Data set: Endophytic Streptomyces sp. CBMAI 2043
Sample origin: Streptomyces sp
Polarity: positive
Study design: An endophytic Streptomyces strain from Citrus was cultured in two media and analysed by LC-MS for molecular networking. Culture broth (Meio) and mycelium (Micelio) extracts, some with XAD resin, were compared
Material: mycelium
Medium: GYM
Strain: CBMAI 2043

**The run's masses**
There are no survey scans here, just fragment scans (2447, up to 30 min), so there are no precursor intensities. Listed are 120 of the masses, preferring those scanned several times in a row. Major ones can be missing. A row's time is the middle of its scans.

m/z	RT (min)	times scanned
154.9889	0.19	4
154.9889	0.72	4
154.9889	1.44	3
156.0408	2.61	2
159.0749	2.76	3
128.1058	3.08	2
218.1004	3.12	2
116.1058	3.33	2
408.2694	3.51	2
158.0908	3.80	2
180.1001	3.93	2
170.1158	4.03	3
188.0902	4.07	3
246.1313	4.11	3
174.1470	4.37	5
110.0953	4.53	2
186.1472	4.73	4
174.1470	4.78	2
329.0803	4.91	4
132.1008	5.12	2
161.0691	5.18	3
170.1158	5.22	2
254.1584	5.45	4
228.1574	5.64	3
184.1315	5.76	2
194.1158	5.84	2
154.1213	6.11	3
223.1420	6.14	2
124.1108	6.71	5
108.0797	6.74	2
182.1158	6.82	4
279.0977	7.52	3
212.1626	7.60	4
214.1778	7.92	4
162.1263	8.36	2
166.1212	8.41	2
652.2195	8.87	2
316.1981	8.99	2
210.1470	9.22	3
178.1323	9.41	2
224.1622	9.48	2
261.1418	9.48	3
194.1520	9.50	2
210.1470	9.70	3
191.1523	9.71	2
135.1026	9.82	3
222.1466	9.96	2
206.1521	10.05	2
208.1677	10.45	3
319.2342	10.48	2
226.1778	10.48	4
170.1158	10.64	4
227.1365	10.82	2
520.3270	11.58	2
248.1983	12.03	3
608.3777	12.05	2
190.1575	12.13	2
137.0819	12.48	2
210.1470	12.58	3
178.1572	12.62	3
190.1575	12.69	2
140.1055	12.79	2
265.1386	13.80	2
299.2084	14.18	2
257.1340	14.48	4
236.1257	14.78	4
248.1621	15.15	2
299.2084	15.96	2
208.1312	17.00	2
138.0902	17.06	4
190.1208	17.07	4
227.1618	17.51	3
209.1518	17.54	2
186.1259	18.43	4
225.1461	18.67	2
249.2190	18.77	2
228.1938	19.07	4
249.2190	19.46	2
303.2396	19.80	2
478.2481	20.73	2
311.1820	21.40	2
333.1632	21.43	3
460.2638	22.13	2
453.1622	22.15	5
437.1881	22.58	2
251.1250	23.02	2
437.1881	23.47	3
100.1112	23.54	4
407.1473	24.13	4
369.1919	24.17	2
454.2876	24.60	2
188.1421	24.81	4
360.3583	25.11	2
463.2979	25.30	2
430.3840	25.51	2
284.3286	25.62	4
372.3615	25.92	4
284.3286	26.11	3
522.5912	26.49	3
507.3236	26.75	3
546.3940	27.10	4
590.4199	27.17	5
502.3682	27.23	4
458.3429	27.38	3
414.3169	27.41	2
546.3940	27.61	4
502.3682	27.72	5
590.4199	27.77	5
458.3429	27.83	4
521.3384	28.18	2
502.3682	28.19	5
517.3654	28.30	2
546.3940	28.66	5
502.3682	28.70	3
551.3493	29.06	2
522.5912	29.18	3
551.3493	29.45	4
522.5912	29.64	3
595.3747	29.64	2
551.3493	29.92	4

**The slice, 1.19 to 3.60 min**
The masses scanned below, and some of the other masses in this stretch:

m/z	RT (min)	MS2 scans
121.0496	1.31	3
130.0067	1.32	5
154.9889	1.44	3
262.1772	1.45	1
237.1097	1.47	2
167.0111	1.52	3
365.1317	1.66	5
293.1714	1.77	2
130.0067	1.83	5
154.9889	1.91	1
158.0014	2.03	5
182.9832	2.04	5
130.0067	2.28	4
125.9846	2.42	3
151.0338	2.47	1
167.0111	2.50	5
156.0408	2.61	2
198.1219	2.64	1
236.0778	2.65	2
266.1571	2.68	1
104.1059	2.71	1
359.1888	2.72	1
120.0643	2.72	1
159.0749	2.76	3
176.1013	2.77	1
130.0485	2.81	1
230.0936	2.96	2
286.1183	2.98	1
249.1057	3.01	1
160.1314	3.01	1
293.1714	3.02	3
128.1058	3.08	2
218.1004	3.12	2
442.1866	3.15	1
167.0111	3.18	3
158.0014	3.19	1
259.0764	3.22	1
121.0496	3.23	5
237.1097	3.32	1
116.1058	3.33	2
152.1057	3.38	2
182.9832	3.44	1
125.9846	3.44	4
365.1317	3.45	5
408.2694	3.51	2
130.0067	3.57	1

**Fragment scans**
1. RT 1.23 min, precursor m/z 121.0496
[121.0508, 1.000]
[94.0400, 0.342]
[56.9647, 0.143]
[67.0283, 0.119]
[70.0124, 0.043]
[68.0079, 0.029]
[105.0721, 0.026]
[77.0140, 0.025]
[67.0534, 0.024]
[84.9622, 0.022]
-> Likely formula C5H4N4 ([M+H]+, ion C5H5N4+). The call may need more than this one scan. Estimated probability 0.70.
Peak formulas, by exact mass:
67.0283 C3H3N2+ loss of C2H2N2
77.0140 C4HN2+ loss of CH4N2
94.0400 C4H4N3+ loss of HCN
121.0508 precursor
Structure candidates for C5H4N4 [M+H]+, most likely first:
Purine, c1ncc2nc[nH]c2n1: 51%
other: 49%

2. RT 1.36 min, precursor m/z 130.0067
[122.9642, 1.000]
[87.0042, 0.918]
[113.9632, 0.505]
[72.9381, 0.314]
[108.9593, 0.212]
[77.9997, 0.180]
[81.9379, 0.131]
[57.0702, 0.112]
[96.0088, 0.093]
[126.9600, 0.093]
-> Reads as iron adduct ion (FeC4H10O+). Estimated probability 0.97.

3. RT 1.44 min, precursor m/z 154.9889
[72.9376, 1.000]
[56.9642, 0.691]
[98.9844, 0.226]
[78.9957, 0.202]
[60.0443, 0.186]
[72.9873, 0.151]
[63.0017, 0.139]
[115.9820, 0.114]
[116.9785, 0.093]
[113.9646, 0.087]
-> Likely inorganic or metal-containing ion. Estimated probability 0.80.

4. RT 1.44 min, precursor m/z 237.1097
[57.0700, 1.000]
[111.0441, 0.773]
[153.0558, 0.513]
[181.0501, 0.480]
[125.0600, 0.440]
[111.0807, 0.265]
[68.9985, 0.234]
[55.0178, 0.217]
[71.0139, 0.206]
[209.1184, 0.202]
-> Composition C13H17O4+; not identified further. This scan alone may not settle the call. Estimated probability 0.95.
Peak formulas, by exact mass:
55.0178 C3H3O+
57.0700 C4H9+
111.0441 C6H7O2+
111.0807 C7H11O+
125.0600 C7H9O2+
181.0501 C9H9O4+ loss of C4H8
209.1184 C12H17O3+ loss of CO

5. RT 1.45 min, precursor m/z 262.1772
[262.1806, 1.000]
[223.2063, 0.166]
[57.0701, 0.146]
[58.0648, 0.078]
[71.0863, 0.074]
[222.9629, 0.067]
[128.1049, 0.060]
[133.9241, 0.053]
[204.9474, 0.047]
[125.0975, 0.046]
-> Tentative composition C16H24NO2+.

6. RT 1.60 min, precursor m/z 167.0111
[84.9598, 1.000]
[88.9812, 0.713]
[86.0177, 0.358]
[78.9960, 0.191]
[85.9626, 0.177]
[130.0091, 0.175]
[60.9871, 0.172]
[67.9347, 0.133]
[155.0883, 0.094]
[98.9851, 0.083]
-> Likely inorganic or metal-containing ion. Estimated probability 0.80.

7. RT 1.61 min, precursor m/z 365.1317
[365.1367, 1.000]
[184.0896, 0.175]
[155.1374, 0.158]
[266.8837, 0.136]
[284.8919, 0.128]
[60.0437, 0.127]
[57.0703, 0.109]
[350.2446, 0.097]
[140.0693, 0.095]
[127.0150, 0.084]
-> Low-mass fragments fit 60.0437 C2H6NO+, 57.0703 C4H9+. No confident formula. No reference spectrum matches.

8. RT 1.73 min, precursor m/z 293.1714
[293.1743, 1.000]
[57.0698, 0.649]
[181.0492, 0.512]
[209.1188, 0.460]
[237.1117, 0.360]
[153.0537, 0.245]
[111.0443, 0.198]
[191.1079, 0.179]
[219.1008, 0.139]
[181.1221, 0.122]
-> Mass differences fit C4H8 to 237.1117. Low-mass fragments fit 111.0443 C6H7O2+, 57.0698 C4H9+. No confident formula. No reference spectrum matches.

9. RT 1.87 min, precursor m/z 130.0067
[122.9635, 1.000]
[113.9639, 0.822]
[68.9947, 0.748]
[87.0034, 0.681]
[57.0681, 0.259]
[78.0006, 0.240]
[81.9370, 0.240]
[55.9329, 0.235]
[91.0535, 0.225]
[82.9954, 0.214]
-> Reads as iron adduct ion (FeC4H10O+). Estimated probability 0.97.

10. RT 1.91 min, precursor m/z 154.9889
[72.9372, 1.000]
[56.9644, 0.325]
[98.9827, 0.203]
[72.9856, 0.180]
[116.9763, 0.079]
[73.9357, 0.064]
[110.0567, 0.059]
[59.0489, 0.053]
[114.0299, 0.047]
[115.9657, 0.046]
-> Likely inorganic or metal-containing ion. Estimated probability 0.80.

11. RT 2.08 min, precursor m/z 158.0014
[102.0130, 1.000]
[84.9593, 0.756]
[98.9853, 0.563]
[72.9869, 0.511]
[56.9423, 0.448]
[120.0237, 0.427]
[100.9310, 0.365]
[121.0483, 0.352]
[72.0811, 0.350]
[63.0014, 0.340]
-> No confident formula. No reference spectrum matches.

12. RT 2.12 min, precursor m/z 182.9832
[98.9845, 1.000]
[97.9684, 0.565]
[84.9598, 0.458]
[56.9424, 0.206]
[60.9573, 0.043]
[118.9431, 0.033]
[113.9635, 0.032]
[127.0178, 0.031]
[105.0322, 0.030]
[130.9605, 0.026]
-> Likely inorganic or metal-containing ion. Estimated probability 0.80.

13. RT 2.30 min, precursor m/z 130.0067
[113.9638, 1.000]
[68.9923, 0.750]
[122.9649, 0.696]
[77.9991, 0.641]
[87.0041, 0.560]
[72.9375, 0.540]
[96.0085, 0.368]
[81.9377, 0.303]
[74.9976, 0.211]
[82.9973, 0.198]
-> Reads as iron adduct ion (FeC4H10O+). Estimated probability 0.97.

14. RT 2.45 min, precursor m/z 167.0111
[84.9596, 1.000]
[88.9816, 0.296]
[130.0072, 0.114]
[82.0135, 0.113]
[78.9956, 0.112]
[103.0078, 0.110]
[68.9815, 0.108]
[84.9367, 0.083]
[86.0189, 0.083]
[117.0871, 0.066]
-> Likely inorganic or metal-containing ion. Estimated probability 0.80.

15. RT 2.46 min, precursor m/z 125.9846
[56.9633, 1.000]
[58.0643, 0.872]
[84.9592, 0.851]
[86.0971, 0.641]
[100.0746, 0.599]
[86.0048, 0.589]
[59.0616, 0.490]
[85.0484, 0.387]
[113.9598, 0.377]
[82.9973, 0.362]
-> No confident formula. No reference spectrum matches.

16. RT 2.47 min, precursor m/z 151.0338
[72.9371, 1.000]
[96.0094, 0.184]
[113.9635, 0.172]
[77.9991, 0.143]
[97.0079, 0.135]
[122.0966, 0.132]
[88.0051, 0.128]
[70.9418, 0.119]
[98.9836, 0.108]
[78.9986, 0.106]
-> No confident formula. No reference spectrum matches.

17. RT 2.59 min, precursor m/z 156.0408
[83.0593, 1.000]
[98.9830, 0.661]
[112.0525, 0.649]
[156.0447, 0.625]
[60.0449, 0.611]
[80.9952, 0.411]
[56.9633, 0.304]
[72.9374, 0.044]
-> Mass differences fit CO2 to 112.0525. Low-mass fragments fit 60.0449 C2H6NO+. No confident formula. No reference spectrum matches.

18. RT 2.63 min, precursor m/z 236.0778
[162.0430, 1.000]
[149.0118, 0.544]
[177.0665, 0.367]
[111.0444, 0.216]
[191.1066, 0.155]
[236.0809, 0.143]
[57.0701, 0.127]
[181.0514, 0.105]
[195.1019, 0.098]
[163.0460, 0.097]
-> Low-mass fragments fit 57.0701 C4H9+. Candidate ion formulas, none certain: C8H15ClN3O3+ 0.10. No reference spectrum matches.

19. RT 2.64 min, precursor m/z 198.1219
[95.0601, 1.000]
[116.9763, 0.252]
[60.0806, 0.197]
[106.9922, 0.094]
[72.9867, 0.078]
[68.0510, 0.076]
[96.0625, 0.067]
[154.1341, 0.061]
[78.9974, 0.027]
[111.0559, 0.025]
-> Likely formula C9H15N3O2 ([M+H]+, ion C9H16N3O2+). This scan alone may not settle the call. Estimated probability 0.74.
Peak formulas, by exact mass:
60.0806 C3H10N+
95.0601 C5H7N2+
154.1341 C8H16N3+ loss of CO2

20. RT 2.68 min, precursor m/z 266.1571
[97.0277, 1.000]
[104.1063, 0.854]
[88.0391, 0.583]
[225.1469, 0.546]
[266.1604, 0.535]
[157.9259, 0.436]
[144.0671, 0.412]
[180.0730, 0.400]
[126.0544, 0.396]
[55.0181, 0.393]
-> Tentative composition C11H24NO6+.

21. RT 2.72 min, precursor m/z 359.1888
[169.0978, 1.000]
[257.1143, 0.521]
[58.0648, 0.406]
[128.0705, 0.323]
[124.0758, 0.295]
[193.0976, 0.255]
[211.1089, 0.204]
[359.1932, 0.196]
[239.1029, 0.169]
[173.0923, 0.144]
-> Candidate ion formulas, none certain: C15H27N4O6+ 0.63. The first would be C15H26N4O6 as [M+H]+. Under C15H27N4O6+: fragment formulas: 257.1143 C11H17N2O5+, 239.1029 C11H15N2O4+, 211.1089 C10H15N2O3+, 193.0976 C10H13N2O2+, 173.0923 C7H13N2O3+, 169.0978 C8H13N2O2+, 128.0705 C6H10NO2+, 124.0758 C7H10NO+, 58.0648 C3H8N+. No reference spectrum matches.

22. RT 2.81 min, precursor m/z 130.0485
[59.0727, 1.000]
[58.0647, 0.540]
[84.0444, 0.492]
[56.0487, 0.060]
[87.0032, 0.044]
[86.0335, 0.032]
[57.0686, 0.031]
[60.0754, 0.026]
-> Composition C5H8NO3+; not identified further. Estimated probability 0.98.
Peak formulas, by exact mass:
56.0487 C3H6N+ loss of C2H2O3
58.0647 C3H8N+ loss of C2O3
84.0444 C4H6NO+ loss of CH2O2

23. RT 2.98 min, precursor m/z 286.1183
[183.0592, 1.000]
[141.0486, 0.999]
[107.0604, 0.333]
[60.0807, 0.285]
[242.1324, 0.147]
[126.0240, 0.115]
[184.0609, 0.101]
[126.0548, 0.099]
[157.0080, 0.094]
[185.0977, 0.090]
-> Low-mass fragments fit 107.0604 C6H7N2+, 60.0807 C3H10N+. No confident formula. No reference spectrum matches.

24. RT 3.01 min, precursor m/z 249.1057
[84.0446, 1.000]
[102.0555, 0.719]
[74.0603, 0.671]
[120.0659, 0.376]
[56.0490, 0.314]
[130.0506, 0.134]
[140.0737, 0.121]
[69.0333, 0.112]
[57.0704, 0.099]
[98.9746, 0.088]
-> Likely gamma-glutamylthreonine, CC(O)C(NC(=O)CCC(N)C(=O)O)C(=O)O (C9H16N2O6, [M+H]+). Estimated probability 0.74.
Peak formulas, by exact mass:
56.0490 C3H6N+
57.0704 C4H9+
69.0333 C4H5O+
74.0603 C3H8NO+
84.0446 C4H6NO+
102.0555 C4H8NO2+
120.0659 C4H10NO3+
130.0506 C5H8NO3+
Structure candidates for C9H16N2O6 [M+H]+, most likely first:
gamma-glutamylthreonine, CC(O)C(NC(=O)CCC(N)C(=O)O)C(=O)O: 74%
other: 26%

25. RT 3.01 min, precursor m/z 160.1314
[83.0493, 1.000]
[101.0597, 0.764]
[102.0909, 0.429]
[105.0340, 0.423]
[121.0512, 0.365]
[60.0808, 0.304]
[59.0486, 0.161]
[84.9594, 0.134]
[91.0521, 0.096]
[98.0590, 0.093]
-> Likely formula C8H18NO2 ([M]+, ion C8H18NO2+). Estimated probability 0.75.
Peak formulas, by exact mass:
59.0486 C3H7O+
60.0808 C3H10N+
83.0493 C5H7O+
101.0597 C5H9O2+ loss of C3H9N
102.0909 C5H12NO+ loss of C3H6O
Structure candidates for C8H18NO2 [M]+, most likely first:
(2-hydroxy-4-oxopentyl)-trimethylazanium, CC(=O)CC(O)C[N+](C)(C)C: 47%
other: 53%

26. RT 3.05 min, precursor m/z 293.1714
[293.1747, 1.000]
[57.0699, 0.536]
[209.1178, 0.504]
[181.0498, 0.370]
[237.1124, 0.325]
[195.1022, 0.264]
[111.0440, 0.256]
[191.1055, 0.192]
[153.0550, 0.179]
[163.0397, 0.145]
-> Mass differences fit C4H8 to 237.1124. Low-mass fragments fit 57.0699 C4H9+. Candidate ion formulas, none certain: C17H25O4+ 0.46. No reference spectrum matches.

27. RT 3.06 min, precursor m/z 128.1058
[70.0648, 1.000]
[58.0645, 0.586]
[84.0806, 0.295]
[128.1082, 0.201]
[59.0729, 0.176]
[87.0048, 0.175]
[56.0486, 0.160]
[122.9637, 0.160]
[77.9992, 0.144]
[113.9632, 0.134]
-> Likely formula C7H13NO ([M+H]+, ion C7H14NO+). Estimated probability 0.72.
Peak formulas, by exact mass:
56.0486 C3H6N+ loss of C4H8O
58.0645 C3H8N+ loss of C4H6O
70.0648 C4H8N+ loss of C3H6O
84.0806 C5H10N+ loss of C2H4O
128.1082 precursor

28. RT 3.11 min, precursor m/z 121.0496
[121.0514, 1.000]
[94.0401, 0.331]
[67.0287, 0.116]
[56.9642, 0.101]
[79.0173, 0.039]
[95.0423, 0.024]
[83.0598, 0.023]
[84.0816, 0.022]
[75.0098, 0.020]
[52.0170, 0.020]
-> [M+H]+ of C5H4N4; best candidate, uncertain: Purine, c1ncc2nc[nH]c2n1. Estimated probability 0.69.
Peak formulas, by exact mass:
67.0287 C3H3N2+ loss of C2H2N2
79.0173 C3HN3+•
94.0401 C4H4N3+ loss of HCN
121.0514 precursor
Structure candidates for C5H4N4 [M+H]+, most likely first:
Purine, c1ncc2nc[nH]c2n1: 69%
2,4,7,8-tetrazabicyclo[4.2.1]nona-1(8),2,4,6(9)-tetraene, C1=NC=Nc2cc1[nH]n2: 3%
other: 28%

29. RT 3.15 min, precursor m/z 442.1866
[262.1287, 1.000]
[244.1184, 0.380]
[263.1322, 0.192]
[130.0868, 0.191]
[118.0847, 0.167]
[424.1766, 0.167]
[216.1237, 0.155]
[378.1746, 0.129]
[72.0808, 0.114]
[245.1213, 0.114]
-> Likely formula C17H31NO12 ([M+H]+, ion C17H32NO12+). Estimated probability 0.80.
Peak formulas, by exact mass:
72.0808 C4H10N+
130.0868 C6H12NO2+
216.1237 C10H18NO4+
244.1184 C11H18NO5+
262.1287 C11H20NO6+
378.1746 C16H28NO9+ loss of CH2O2 + H2O

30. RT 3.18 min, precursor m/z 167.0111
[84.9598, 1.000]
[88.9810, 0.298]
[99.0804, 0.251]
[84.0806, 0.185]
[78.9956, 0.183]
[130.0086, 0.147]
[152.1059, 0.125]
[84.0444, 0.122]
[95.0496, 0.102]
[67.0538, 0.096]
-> Likely inorganic or metal-containing ion. This scan alone may not settle the call. Estimated probability 0.78.

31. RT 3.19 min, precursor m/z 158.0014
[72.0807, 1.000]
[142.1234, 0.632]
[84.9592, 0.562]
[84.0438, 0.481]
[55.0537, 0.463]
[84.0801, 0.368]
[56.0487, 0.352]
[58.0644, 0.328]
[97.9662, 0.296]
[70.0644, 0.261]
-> No confident formula. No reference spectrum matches.

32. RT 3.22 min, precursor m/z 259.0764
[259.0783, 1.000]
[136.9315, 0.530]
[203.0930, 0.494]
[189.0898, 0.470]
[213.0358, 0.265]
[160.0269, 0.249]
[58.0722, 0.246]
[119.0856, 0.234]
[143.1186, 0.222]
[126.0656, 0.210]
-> Mass differences fit C2H6O to 213.0358. Low-mass fragments fit 119.0856 C9H11+. No confident formula. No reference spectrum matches.

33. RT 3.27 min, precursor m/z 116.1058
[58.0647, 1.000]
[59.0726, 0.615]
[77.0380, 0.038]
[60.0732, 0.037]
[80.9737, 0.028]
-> Likely Acetonyltrimethylammonium, CC(=O)C[N+](C)(C)C (C6H14NO, [M]+). Estimated probability 0.79.
Peak formulas, by exact mass:
58.0647 C3H8N+ dimethyliminium
Structure candidates for C6H14NO [M]+, most likely first:
Acetonyltrimethylammonium, CC(=O)C[N+](C)(C)C: 79%
other: 21%

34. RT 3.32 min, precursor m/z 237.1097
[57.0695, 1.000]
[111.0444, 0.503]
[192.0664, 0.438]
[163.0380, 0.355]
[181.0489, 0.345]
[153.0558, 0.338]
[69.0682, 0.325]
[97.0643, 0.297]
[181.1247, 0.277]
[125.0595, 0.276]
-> Mass differences fit C4H8 to 181.0489. Low-mass fragments fit 111.0444 C6H7O2+, 57.0695 C4H9+. No confident formula. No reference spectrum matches.

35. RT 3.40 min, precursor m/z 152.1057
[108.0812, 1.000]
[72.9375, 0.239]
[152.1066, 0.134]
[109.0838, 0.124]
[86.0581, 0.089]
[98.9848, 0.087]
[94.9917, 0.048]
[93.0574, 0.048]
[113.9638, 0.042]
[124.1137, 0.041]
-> Likely formula C9H13NO ([M+H]+, ion C9H14NO+). Estimated probability 0.71.
Peak formulas, by exact mass:
108.0812 C7H10N+ loss of C2H4O
152.1066 precursor

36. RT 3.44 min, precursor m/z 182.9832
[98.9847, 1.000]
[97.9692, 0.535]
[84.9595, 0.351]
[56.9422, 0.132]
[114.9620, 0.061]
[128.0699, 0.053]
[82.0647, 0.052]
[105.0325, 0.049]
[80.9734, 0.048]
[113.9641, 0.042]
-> Likely inorganic or metal-containing ion. Estimated probability 0.80.

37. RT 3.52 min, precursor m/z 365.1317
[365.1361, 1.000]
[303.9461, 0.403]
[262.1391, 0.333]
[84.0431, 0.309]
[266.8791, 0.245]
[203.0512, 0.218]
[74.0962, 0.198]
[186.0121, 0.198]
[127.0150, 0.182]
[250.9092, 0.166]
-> Low-mass fragments fit 74.0962 C4H12N+. No confident formula. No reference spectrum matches.

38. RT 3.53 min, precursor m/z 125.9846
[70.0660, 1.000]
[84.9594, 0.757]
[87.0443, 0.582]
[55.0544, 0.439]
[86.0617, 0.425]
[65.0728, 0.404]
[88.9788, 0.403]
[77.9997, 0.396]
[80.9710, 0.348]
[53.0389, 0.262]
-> No confident formula. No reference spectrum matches.

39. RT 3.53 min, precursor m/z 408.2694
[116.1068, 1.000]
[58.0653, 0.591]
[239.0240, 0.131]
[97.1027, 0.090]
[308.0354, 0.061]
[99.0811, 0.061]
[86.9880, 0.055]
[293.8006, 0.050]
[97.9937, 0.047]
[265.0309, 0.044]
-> Low-mass fragments fit 99.0811 C6H11O+, 58.0653 C3H8N+. Candidate ion formulas, none certain: C23H38NO5+ 0.11. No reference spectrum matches.

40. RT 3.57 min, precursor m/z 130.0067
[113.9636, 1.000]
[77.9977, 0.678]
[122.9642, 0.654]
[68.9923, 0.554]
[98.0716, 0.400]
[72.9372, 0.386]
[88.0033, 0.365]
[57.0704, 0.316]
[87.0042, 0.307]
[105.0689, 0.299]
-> Reads as iron adduct ion (FeC4H10O+). This scan alone may not settle the call. Estimated probability 0.95.

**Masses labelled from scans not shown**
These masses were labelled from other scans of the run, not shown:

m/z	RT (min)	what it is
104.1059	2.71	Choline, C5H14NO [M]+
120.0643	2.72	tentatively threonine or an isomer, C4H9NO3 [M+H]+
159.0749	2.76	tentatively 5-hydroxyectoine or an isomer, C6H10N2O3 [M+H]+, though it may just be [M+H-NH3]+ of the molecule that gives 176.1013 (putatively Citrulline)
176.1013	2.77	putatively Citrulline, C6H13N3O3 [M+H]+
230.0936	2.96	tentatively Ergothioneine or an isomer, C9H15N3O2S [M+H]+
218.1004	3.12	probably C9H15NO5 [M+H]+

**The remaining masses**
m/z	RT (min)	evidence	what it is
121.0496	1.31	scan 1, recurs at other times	probably C5H4N4 [M+H]+ (perhaps background, or a peak's tail)
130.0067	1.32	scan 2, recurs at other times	probably an iron adduct ion (perhaps background, or a peak's tail)
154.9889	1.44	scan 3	probably an inorganic or metal-containing ion
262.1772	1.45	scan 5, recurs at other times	tentatively C16H24NO2+ (perhaps background, or a peak's tail)
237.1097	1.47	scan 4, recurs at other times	probably C13H17O4+ (perhaps background, or a peak's tail)
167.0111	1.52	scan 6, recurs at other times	probably an inorganic or metal-containing ion (perhaps background, or a peak's tail)
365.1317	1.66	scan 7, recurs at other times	unlabelled (perhaps background, or a peak's tail)
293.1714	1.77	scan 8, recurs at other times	unlabelled (perhaps background, or a peak's tail)
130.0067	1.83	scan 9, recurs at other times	probably an iron adduct ion (perhaps background, or a peak's tail)
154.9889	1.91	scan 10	probably an inorganic or metal-containing ion
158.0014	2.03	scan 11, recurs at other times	unlabelled (perhaps background, or a peak's tail)
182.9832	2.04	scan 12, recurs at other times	probably an inorganic or metal-containing ion (perhaps background, or a peak's tail)
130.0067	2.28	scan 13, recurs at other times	probably an iron adduct ion (perhaps background, or a peak's tail)
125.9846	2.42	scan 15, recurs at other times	unlabelled (perhaps background, or a peak's tail)
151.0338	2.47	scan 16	unlabelled
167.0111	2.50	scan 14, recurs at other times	probably an inorganic or metal-containing ion (perhaps background, or a peak's tail)
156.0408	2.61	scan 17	unlabelled
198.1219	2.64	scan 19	probably C9H15N3O2 [M+H]+
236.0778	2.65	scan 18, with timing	probably [M+K]+ of the molecule that gives 198.1219 (C9H15N3O2)
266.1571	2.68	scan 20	tentatively C11H24NO6+
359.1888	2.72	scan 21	unlabelled
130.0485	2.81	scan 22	C5H8NO3+
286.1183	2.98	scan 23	unlabelled
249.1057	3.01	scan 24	likely gamma-glutamylthreonine, C9H16N2O6 [M+H]+
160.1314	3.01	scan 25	probably C8H18NO2 [M]+
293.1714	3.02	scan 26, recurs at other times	unlabelled (perhaps background, or a peak's tail)
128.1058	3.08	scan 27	probably C7H13NO [M+H]+
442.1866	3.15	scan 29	probably C17H31NO12 [M+H]+
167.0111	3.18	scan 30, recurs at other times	probably an inorganic or metal-containing ion (perhaps background, or a peak's tail)
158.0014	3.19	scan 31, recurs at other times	unlabelled (perhaps background, or a peak's tail)
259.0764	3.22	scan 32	unlabelled
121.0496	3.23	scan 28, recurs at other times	tentatively Purine, C5H4N4 [M+H]+ (perhaps background, or a peak's tail)
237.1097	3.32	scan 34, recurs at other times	unlabelled (perhaps background, or a peak's tail)
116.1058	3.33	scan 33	likely Acetonyltrimethylammonium, C6H14NO [M]+
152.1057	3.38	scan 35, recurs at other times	probably C9H13NO [M+H]+ (perhaps background, or a peak's tail)
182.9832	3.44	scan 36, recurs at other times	probably an inorganic or metal-containing ion (perhaps background, or a peak's tail)
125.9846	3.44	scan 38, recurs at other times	unlabelled (perhaps background, or a peak's tail)
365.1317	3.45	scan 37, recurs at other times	unlabelled (perhaps background, or a peak's tail)
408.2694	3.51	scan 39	unlabelled
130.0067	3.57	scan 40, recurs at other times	probably an iron adduct ion (perhaps background, or a peak's tail)

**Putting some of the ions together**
- At 2.64 min, 2 masses probably come from one molecule, C9H15N3O2: 198.1219 [M+H]+ and 236.0778 [M+K]+.